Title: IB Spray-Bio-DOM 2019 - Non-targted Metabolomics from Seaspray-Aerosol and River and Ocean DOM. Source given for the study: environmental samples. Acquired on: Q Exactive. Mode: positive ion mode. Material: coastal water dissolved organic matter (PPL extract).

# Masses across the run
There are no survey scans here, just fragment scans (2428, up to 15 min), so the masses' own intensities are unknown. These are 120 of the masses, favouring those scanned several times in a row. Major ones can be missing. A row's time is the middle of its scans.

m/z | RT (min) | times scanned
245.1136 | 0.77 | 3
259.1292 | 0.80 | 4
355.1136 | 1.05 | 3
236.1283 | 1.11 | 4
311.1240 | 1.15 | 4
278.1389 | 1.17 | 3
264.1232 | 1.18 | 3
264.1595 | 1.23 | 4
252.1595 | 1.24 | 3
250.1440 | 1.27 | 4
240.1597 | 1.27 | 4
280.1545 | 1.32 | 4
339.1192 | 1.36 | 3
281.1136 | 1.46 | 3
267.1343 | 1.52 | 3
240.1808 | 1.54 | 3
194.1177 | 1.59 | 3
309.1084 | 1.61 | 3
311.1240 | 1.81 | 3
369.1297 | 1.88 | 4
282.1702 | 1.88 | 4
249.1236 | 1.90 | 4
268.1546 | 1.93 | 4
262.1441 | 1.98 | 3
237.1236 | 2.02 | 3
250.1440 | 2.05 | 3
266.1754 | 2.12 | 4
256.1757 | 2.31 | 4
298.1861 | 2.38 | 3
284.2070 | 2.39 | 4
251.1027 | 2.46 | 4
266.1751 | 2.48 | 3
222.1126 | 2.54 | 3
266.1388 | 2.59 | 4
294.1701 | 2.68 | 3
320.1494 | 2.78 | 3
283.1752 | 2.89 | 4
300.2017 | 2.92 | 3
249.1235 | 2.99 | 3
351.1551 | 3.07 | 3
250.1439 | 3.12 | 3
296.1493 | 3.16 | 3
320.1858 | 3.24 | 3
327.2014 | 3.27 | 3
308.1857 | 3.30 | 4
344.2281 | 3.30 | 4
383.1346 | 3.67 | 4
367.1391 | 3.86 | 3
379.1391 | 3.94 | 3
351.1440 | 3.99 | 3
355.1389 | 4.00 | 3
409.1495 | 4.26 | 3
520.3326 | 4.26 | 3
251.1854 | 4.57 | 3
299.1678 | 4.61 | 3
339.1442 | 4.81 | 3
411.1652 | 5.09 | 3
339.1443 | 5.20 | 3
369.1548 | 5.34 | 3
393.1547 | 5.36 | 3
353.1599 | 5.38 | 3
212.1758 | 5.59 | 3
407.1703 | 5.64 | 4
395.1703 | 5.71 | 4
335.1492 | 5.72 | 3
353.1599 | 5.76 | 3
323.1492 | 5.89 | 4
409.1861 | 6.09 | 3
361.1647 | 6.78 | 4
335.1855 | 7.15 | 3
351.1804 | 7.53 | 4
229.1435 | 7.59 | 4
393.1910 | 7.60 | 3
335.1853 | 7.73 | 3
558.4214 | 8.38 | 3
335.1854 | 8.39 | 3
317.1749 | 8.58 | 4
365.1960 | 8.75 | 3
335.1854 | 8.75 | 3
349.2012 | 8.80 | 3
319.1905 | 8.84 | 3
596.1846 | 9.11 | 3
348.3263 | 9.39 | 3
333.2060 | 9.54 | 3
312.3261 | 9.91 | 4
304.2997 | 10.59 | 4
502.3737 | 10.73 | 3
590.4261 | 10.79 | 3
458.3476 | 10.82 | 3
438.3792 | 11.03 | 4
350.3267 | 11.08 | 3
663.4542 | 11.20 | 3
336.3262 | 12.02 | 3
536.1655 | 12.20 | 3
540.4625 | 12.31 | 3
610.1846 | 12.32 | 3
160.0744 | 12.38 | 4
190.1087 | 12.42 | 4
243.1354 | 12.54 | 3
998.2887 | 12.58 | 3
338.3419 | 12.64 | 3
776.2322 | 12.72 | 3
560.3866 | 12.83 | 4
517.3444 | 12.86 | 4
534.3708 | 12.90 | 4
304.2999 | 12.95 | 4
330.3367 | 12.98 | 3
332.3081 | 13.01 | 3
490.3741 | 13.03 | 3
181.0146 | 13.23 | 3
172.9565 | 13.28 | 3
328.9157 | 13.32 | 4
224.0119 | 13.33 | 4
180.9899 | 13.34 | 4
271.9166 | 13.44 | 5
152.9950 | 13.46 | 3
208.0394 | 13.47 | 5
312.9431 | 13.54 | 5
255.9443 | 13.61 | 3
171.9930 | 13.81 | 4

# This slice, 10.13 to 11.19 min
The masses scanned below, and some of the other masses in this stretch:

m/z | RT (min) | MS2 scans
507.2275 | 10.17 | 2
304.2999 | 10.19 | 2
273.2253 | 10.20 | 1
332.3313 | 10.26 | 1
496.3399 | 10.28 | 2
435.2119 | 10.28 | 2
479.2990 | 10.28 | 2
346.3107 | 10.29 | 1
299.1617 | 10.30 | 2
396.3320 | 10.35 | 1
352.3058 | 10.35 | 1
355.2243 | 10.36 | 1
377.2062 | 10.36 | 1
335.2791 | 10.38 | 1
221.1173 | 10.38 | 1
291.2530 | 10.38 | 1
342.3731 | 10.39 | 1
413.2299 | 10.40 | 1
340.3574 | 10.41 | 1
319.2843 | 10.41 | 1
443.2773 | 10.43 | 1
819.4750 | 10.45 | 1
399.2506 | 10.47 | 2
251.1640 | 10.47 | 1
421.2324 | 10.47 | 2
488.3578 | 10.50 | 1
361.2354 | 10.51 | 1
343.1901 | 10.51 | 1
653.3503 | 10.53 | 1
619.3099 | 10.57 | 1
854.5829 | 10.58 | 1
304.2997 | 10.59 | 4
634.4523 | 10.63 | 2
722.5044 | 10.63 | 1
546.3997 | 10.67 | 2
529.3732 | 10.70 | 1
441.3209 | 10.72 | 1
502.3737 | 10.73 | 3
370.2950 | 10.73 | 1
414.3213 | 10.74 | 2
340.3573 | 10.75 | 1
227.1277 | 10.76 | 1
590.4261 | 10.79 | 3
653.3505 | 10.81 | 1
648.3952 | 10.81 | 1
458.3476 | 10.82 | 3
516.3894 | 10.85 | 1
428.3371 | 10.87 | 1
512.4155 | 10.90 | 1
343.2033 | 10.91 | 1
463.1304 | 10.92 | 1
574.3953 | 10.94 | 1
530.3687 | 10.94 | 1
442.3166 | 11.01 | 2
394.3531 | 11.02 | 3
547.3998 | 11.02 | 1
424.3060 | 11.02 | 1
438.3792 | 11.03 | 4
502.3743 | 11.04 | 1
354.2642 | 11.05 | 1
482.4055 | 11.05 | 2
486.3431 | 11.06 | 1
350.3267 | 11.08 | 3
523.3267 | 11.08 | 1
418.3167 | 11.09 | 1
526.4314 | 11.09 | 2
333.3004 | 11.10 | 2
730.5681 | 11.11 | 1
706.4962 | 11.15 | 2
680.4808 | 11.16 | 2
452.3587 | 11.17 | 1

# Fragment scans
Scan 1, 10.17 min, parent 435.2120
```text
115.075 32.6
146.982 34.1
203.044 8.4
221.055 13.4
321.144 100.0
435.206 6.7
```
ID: Likely formula C18H37O8P ([M+Na]+, ion C18H37NaO8P+). Estimated probability 0.98. Likely class: Organic phosphoric acids and derivatives.
Candidates for C18H37O8P [M+Na]+, with the chance of each: bis(2-butoxyethyl) 2-(4-oxobutoxy)ethyl phosphate, CCCCOCCOP(=O)(OCCOCCCC)OCCOCCCC=O: 11%; CCCCOCCOP(=O)(OCCOCCCC)OCCOC(=O)CCC (in silico): 8%; CCCCOCCOP(=O)(OCCOCCCC)OCCOC(=O)C(C)C (in silico): 3%; none of these: 78%

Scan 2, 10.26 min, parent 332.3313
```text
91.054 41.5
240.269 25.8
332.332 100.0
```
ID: The ion is C23H42N+. Estimated probability 1.00. Likely class: Benzene and substituted derivatives.

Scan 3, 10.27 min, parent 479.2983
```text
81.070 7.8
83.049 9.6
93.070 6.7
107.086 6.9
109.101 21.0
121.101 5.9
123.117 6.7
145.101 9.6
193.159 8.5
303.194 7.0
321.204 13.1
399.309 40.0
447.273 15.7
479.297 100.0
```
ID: Losses from the precursor: CH4O to 447.273. By mass alone: 145.101 C11H13+, 109.101 C8H13+, 107.086 C8H11+, 83.049 C5H7O+, 81.070 C6H9+. Tentative formulas, best first: C25H44NaO7+, score 0.59. Top candidate: [M+Na]+ of C25H44O7.

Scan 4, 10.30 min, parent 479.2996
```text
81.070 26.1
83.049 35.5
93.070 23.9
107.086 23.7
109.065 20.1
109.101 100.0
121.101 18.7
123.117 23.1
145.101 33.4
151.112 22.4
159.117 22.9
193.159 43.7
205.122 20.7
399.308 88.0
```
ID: Assigned product ions: 193.159 C13H21O+, 109.101 C8H13+. The ion is C27H43O7+. Estimated probability 1.00.

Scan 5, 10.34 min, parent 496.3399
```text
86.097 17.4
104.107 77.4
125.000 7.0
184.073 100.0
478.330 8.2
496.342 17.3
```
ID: Fragments are those of a lysophosphatidylcholine. Mass fits LPC 16:0, C24H50NO7P, as [M+H]+.

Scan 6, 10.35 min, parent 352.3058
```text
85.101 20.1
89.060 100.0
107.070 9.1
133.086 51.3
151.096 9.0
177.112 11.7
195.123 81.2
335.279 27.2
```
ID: Assigned ions: 335.279 C18H39O5+, 195.123 C8H19O5+, 151.096 C6H15O4+, 107.070 C4H11O3+, 85.101 C6H13+. Likely formula C18H38O5 ([M+NH4]+, ion C18H42NO5+). Estimated probability 0.99. Likely class: Organooxygen compounds.
Candidates for C18H38O5 [M+NH4]+, with the chance of each: 2-[2-[2-(2-decoxyethoxy)ethoxy]ethoxy]ethanol, CCCCCCCCCCOCCOCCOCCOCCO: 37%; 2-[2-[2-[2-(8-methylnonoxy)ethoxy]ethoxy]ethoxy]ethanol, CC(C)CCCCCCCOCCOCCOCCOCCO: 5%; none of these: 58%

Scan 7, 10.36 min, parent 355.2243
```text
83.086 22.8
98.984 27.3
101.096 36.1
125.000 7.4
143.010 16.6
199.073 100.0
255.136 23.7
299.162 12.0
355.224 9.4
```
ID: Peaks explained: 255.136 C10H24O5P+, 199.073 C6H16O5P+, 101.096 C6H13O+, 98.984 H4O4P+. Likely formula C16H35O6P ([M+H]+, ion C16H36O6P+). Estimated probability 0.99. Likely class: Organic phosphoric acids and derivatives.
Candidates for C16H35O6P [M+H]+, with the chance of each: CCCCOCCOP(=O)(OCCCC)OCCOCCCC (in silico): 22%; none of these: 78%

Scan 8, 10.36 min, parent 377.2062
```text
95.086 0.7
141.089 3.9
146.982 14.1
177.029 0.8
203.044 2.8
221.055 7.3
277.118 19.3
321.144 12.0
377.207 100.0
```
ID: Appears at about the same time as scan 7, and together they fit one molecule, C16H35O6P, as [M+H]+ there and [M+Na]+ here. The ion is then C16H35NaO6P+.
Candidates for C16H35O6P [M+Na]+, with the chance of each: CCCCOCCOP(=O)(OCCCC)OCCOCCCC (in silico): 22%; none of these: 78%

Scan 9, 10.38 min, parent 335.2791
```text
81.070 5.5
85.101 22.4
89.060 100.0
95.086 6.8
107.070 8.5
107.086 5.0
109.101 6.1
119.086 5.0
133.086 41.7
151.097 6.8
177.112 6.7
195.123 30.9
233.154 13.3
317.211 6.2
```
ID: Elutes with scan 6, and together they fit one molecule, C18H38O5, as [M+NH4]+ there and [M+H]+ here. So this ion is probably C18H39O5+.

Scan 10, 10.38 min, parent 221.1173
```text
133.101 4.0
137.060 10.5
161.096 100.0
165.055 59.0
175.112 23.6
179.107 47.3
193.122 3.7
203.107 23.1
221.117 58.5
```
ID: Peaks explained: 179.107 C11H15O2+, 175.112 C12H15O+, 165.055 C9H9O3+, 161.096 C11H13O+. Likely formula C13H16O3 ([M+H]+, ion C13H17O3+). Estimated probability 0.82.
Candidates for C13H16O3 [M+H]+, with the chance of each: CC(=O)C=CC12OC1(C)C=CC(=O)C2(C)C: 11%; 7-tert-butyl-1-oxaspiro[4.5]deca-6,9-diene-2,8-dione, CC(C)(C)C1=CC2(C=CC1=O)CCC(=O)O2: 5%; none of these: 84%

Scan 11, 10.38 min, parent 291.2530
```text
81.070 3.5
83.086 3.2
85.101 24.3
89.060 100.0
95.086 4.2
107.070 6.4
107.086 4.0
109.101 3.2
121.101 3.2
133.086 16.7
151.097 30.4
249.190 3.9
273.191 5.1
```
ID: Likely formula C16H34O4 ([M+H]+, ion C16H35O4+). Estimated probability 0.95. Likely class: Organooxygen compounds.

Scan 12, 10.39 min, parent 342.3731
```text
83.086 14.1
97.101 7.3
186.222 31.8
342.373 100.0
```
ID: The ion is C22H48NO+. Estimated probability 1.00.

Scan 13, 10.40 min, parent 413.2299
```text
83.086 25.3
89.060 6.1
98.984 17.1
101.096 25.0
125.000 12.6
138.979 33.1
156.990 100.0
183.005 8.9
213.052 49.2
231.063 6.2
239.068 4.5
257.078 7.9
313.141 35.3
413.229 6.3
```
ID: Likely formula C18H37O8P ([M+H]+, ion C18H38O8P+). Estimated probability 0.95.
Candidates for C18H37O8P [M+H]+, with the chance of each: CCCCOCCOP(=O)(OCCOCCCC)OCC(=O)OCCCC (in silico): 17%; none of these: 83%

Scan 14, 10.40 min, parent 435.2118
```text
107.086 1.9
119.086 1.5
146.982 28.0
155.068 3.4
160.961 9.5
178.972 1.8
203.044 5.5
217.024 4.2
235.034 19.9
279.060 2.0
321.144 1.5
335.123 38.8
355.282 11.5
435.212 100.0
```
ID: Likely formula C18H37O8P ([M+Na]+, ion C18H37NaO8P+). Estimated probability 0.97.

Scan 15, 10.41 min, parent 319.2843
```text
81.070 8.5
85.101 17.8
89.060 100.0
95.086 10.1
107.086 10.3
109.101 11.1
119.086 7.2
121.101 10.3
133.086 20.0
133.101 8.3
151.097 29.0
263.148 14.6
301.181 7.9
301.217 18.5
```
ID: Ion formula probably C18H39O4+. This scan alone may not settle the call. Estimated probability 0.77.
Candidates for C18H38O4 [M+H]+, with the chance of each: Triethylene Glycol Monododecyl Ether, CCCCCCCCCCCCOCCOCCOCCO: 11%; none of these: 89%

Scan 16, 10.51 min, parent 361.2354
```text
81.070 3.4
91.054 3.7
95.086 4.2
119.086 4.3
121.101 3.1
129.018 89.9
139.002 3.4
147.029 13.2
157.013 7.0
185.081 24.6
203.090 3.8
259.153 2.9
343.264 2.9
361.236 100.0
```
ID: Ion formula probably C20H34NaO4+. This ion alone may not settle the call. Estimated probability 0.71.

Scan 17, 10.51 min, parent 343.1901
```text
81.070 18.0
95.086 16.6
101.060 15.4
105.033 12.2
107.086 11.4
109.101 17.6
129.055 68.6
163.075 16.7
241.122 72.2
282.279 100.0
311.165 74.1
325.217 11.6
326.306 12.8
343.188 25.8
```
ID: Losses from the precursor: CH4O to 311.165. Peaks explained: 311.165 C20H23O3+, 241.122 C16H17O2+, 129.055 C6H9O3+, 81.070 C6H9+. Likely formula C21H26O4 ([M+H]+, ion C21H27O4+). Estimated probability 0.89.

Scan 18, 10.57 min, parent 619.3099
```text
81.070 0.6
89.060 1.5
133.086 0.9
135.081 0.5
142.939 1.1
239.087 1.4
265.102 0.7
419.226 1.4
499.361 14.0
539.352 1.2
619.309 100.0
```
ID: By mass alone: 133.086 C6H13O3+, 89.060 C4H9O2+.

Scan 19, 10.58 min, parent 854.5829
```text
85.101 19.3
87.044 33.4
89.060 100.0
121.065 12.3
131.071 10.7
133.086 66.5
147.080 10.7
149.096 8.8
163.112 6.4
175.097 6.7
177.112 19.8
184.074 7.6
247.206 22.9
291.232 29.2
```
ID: Fragments: 133.086 C6H13O3+, 89.060 C4H9O2+. [M+NH4]+ of C43H80O15; a weak lead is CCCCCCCCCc1ccc(OCCOCCOCCOCCOCCOCCOCCOCCOCCOCCOCCOCCOCCOCCO)cc1 or something close to it. Estimated probability 0.52.
Candidates for C43H80O15 [M+NH4]+, with the chance of each: CCCCCCCCCc1ccc(OCCOCCOCCOCCOCCOCCOCCOCCOCCOCCOCCOCCOCCOCCO)cc1: 33%; CCC(C)CCC(CC)c1ccc(OCCOCCOCCOCCOCCOCCOCCOCCOCCOCCOCCOCCOCCOCCO)cc1: 6%; CCCCCCC(C)(C)c1ccc(OCCOCCOCCOCCOCCOCCOCCOCCOCCOCCOCCOCCOCCOCCO)cc1: 4%; none of these: 57%

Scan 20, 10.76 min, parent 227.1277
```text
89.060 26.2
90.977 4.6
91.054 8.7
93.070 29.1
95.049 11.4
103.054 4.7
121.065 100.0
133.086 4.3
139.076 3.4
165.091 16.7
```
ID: Likely formula C12H18O4 ([M+H]+, ion C12H19O4+). Estimated probability 0.81.
Candidates for C12H18O4 [M+H]+, with the chance of each: 2-[2-(2-phenoxyethoxy)ethoxy]ethanol, OCCOCCOCCOc1ccccc1: 47%; none of these: 53%

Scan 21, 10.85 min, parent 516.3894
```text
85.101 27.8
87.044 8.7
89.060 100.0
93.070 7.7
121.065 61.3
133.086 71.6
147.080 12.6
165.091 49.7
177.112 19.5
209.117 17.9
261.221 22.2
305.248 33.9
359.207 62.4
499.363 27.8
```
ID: Losses from the precursor: NH3 to 499.363. [M+NH4]+ of C28H50O7; a weak lead is CCCCCCCCCCc1ccc(OCCOCCOCCOCCOCCOCCO)cc1 or something close to it. Estimated probability 0.52. Likely class: Benzene and substituted derivatives.
Candidates for C28H50O7 [M+NH4]+, with the chance of each: CCCCCCCCCCc1ccc(OCCOCCOCCOCCOCCOCCO)cc1: 30%; CCCCCCCC(C)(C)c1ccc(OCCOCCOCCOCCOCCOCCO)cc1 (in silico): 3%; none of these: 67%

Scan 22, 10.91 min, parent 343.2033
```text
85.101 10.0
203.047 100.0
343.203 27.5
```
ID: Likely formula C18H31O4P ([M+H]+, ion C18H32O4P+). Estimated probability 0.72.
Candidates for C18H31O4P [M+H]+, with the chance of each: CCOP(=O)(Cc1cc(C(C)(C)C)c(O)c(C(C)(C)C)c1)OC: 18%; none of these: 82%

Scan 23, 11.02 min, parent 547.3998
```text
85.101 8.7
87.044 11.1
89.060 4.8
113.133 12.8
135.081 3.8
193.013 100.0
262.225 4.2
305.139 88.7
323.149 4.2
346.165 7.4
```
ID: The ion is C33H55O6+. Estimated probability 1.00. Likely class: Benzene and substituted derivatives.

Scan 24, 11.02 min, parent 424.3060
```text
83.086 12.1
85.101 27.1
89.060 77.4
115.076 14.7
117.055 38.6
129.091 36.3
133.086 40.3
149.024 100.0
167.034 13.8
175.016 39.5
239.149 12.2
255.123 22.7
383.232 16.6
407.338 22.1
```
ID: Fragments: 149.024 C8H5O3+, 117.055 C5H9O3+. The ion is C24H42NO5+. Estimated probability 0.91.

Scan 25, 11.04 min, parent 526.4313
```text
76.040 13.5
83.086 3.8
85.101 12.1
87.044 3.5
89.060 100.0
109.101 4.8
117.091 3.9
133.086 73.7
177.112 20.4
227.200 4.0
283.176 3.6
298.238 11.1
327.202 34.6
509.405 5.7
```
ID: Likely formula C27H56O8 ([M+NH4]+, ion C27H60NO8+). Estimated probability 0.95. Likely class: Organooxygen compounds.
Candidates for C27H56O8 [M+NH4]+, with the chance of each: CCCCCCCCCCCCCOCCOCCOCCOCCOCCOCCOCCO: 19%; CCCCCCCCCCCC(C)OCCOCCOCCOCCOCCOCCOCCO (in silico): 10%; none of these: 71%

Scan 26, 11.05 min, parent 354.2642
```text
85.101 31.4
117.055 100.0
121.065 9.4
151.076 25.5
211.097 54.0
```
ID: Fragments: 211.097 C11H15O4+, 117.055 C5H9O3+. The ion is C20H36NO4+. Estimated probability 1.00.

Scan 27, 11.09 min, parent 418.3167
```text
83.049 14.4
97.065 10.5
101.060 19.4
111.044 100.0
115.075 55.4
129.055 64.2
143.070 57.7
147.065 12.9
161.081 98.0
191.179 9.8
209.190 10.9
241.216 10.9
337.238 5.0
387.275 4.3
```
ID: The ion is C22H44NO6+. Estimated probability 1.00. Likely class: Fatty Acyls.

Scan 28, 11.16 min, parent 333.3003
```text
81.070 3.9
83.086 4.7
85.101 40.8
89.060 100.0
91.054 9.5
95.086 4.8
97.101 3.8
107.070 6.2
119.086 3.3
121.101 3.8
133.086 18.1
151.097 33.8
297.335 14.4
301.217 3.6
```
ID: The ion is C19H41O4+. Estimated probability 1.00. Likely class: Organooxygen compounds.

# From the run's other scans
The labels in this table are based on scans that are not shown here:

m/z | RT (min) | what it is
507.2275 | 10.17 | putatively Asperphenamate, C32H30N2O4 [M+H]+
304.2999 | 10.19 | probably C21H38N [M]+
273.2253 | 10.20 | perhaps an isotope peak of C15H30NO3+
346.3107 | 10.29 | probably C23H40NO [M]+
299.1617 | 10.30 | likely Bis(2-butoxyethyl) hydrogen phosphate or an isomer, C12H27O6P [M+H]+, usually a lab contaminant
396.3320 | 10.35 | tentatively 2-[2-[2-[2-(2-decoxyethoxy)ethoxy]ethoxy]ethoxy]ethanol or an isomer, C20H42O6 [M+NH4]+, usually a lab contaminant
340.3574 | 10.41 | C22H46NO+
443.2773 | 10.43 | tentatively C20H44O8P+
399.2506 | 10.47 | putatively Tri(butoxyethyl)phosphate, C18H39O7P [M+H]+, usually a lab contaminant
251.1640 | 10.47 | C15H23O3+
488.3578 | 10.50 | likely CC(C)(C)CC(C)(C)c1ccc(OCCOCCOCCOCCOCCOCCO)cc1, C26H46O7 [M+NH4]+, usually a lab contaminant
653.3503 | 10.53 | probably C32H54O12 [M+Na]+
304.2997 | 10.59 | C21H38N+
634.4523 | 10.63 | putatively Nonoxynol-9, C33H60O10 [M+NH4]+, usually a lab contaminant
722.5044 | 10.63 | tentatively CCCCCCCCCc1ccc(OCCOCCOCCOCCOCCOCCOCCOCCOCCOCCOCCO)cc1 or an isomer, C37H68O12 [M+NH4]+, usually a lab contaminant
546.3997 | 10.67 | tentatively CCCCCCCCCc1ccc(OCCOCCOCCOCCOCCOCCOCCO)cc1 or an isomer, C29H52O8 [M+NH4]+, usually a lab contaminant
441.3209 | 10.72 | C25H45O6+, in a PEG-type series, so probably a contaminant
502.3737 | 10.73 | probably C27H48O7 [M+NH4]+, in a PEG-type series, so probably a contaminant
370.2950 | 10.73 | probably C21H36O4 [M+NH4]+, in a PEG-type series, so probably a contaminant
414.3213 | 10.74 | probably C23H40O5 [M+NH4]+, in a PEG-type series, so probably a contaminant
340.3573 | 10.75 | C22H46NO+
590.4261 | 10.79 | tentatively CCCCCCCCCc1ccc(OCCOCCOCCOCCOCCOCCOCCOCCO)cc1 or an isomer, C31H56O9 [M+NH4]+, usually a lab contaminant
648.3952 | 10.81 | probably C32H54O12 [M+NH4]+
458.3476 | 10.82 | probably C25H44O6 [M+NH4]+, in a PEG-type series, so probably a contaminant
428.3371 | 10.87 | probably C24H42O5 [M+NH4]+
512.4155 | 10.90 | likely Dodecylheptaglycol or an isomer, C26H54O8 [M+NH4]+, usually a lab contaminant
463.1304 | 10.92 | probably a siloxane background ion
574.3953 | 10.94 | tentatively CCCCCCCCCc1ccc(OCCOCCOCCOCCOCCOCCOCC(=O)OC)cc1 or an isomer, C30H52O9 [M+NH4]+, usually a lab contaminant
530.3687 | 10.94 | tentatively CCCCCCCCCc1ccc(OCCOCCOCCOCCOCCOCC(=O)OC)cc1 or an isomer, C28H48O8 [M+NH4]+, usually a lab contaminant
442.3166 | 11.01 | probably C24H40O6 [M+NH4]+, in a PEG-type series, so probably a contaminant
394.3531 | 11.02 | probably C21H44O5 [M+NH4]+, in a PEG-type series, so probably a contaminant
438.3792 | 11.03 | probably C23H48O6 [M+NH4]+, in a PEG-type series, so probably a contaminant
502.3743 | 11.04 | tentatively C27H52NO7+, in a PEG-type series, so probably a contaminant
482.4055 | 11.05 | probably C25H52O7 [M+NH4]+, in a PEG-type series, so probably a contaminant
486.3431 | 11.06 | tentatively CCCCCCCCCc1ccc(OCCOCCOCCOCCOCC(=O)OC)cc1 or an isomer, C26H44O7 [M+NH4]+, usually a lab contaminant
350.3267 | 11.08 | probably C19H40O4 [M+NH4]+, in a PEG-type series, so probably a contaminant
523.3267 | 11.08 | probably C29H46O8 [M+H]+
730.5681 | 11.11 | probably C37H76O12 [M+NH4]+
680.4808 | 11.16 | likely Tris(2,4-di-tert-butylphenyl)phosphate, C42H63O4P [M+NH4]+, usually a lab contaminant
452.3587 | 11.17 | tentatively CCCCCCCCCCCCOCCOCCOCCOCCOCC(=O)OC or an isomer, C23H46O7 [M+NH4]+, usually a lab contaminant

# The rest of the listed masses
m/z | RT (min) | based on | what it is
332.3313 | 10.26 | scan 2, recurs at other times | C23H42N+ (perhaps background, or a peak's tail)
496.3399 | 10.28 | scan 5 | LPC 16:0, C24H50NO7P [M+H]+
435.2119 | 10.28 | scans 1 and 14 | probably C18H37O8P [M+Na]+
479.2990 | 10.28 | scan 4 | C27H43O7+
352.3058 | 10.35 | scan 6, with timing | probably [M+NH4]+ of the molecule that gives 335.2791 (C18H38O5)
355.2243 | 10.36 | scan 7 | probably C16H35O6P [M+H]+
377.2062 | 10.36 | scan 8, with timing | probably [M+Na]+ of the molecule that gives 355.2243 (C16H35O6P)
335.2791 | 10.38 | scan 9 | probably C18H38O5 [M+H]+
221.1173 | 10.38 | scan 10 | probably C13H16O3 [M+H]+
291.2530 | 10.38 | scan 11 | probably C16H34O4 [M+H]+
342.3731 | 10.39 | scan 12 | C22H48NO+
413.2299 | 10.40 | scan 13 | probably C18H37O8P [M+H]+
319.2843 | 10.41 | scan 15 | tentatively C18H39O4+
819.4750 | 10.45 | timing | probably [2M+Na]+ of the molecule that gives 399.2506 (putatively Tri(butoxyethyl)phosphate), usually a lab contaminant
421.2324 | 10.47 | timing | probably [M+Na]+ of the molecule that gives 399.2506 (putatively Tri(butoxyethyl)phosphate), usually a lab contaminant
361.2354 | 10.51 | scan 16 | tentatively C20H34NaO4+
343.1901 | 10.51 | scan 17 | probably C21H26O4 [M+H]+
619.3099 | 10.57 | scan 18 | not assigned
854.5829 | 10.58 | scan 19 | tentatively CCCCCCCCCc1ccc(OCCOCCOCCOCCOCCOCCOCCOCCOCCOCCOCCOCCOCCOCCO)cc1 or an isomer, C43H80O15 [M+NH4]+, usually a lab contaminant
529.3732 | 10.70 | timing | probably [M+H]+ of the molecule that gives 546.3997 (tentatively CCCCCCCCCc1ccc(OCCOCCOCCOCCOCCOCCOCCO)cc1 or an isomer), usually a lab contaminant
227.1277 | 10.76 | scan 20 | probably C12H18O4 [M+H]+
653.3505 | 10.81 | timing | probably [M+Na]+ of the molecule that gives 648.3952 (C32H54O12)
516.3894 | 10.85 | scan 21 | tentatively CCCCCCCCCCc1ccc(OCCOCCOCCOCCOCCOCCO)cc1 or an isomer, C28H50O7 [M+NH4]+, usually a lab contaminant
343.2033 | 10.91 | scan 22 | probably C18H31O4P [M+H]+
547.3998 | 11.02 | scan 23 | C33H55O6+
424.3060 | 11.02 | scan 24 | C24H42NO5+
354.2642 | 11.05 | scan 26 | C20H36NO4+, in a PEG-type series, so probably a contaminant
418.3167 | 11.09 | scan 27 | C22H44NO6+
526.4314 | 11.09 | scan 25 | probably C27H56O8 [M+NH4]+, in a PEG-type series, so probably a contaminant
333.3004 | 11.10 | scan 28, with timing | probably [M+H]+ of the molecule that gives 350.3267 (C19H40O4), in a PEG-type series, so probably a contaminant
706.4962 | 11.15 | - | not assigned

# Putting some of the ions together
- At 10.36 min, 2 masses probably come from one molecule, C16H35O6P: 355.2243 [M+H]+ and 377.2062 [M+Na]+.
- At 10.38 min, 2 masses probably come from one molecule, C18H38O5: 335.2791 [M+H]+ and 352.3058 [M+NH4]+.
- At 10.47 min, 3 masses probably come from one molecule, putatively Tri(butoxyethyl)phosphate (C18H39O7P), usually a lab contaminant: 399.2506 [M+H]+, 421.2324 [M+Na]+ and 819.4750 [2M+Na]+.
- At 10.67 min, 2 masses probably come from one molecule, tentatively CCCCCCCCCc1ccc(OCCOCCOCCOCCOCCOCCOCCO)cc1 or an isomer (C29H52O8), usually a lab contaminant: 546.3997 [M+NH4]+ and 529.3732 [M+H]+.
- At 10.81 min, 2 masses probably come from one molecule, C32H54O12: 648.3952 [M+NH4]+ and 653.3505 [M+Na]+.
- At 11.08 min, 2 masses probably come from one molecule, C19H40O4, in a PEG-type series, so probably a contaminant: 350.3267 [M+NH4]+ and 333.3004 [M+H]+.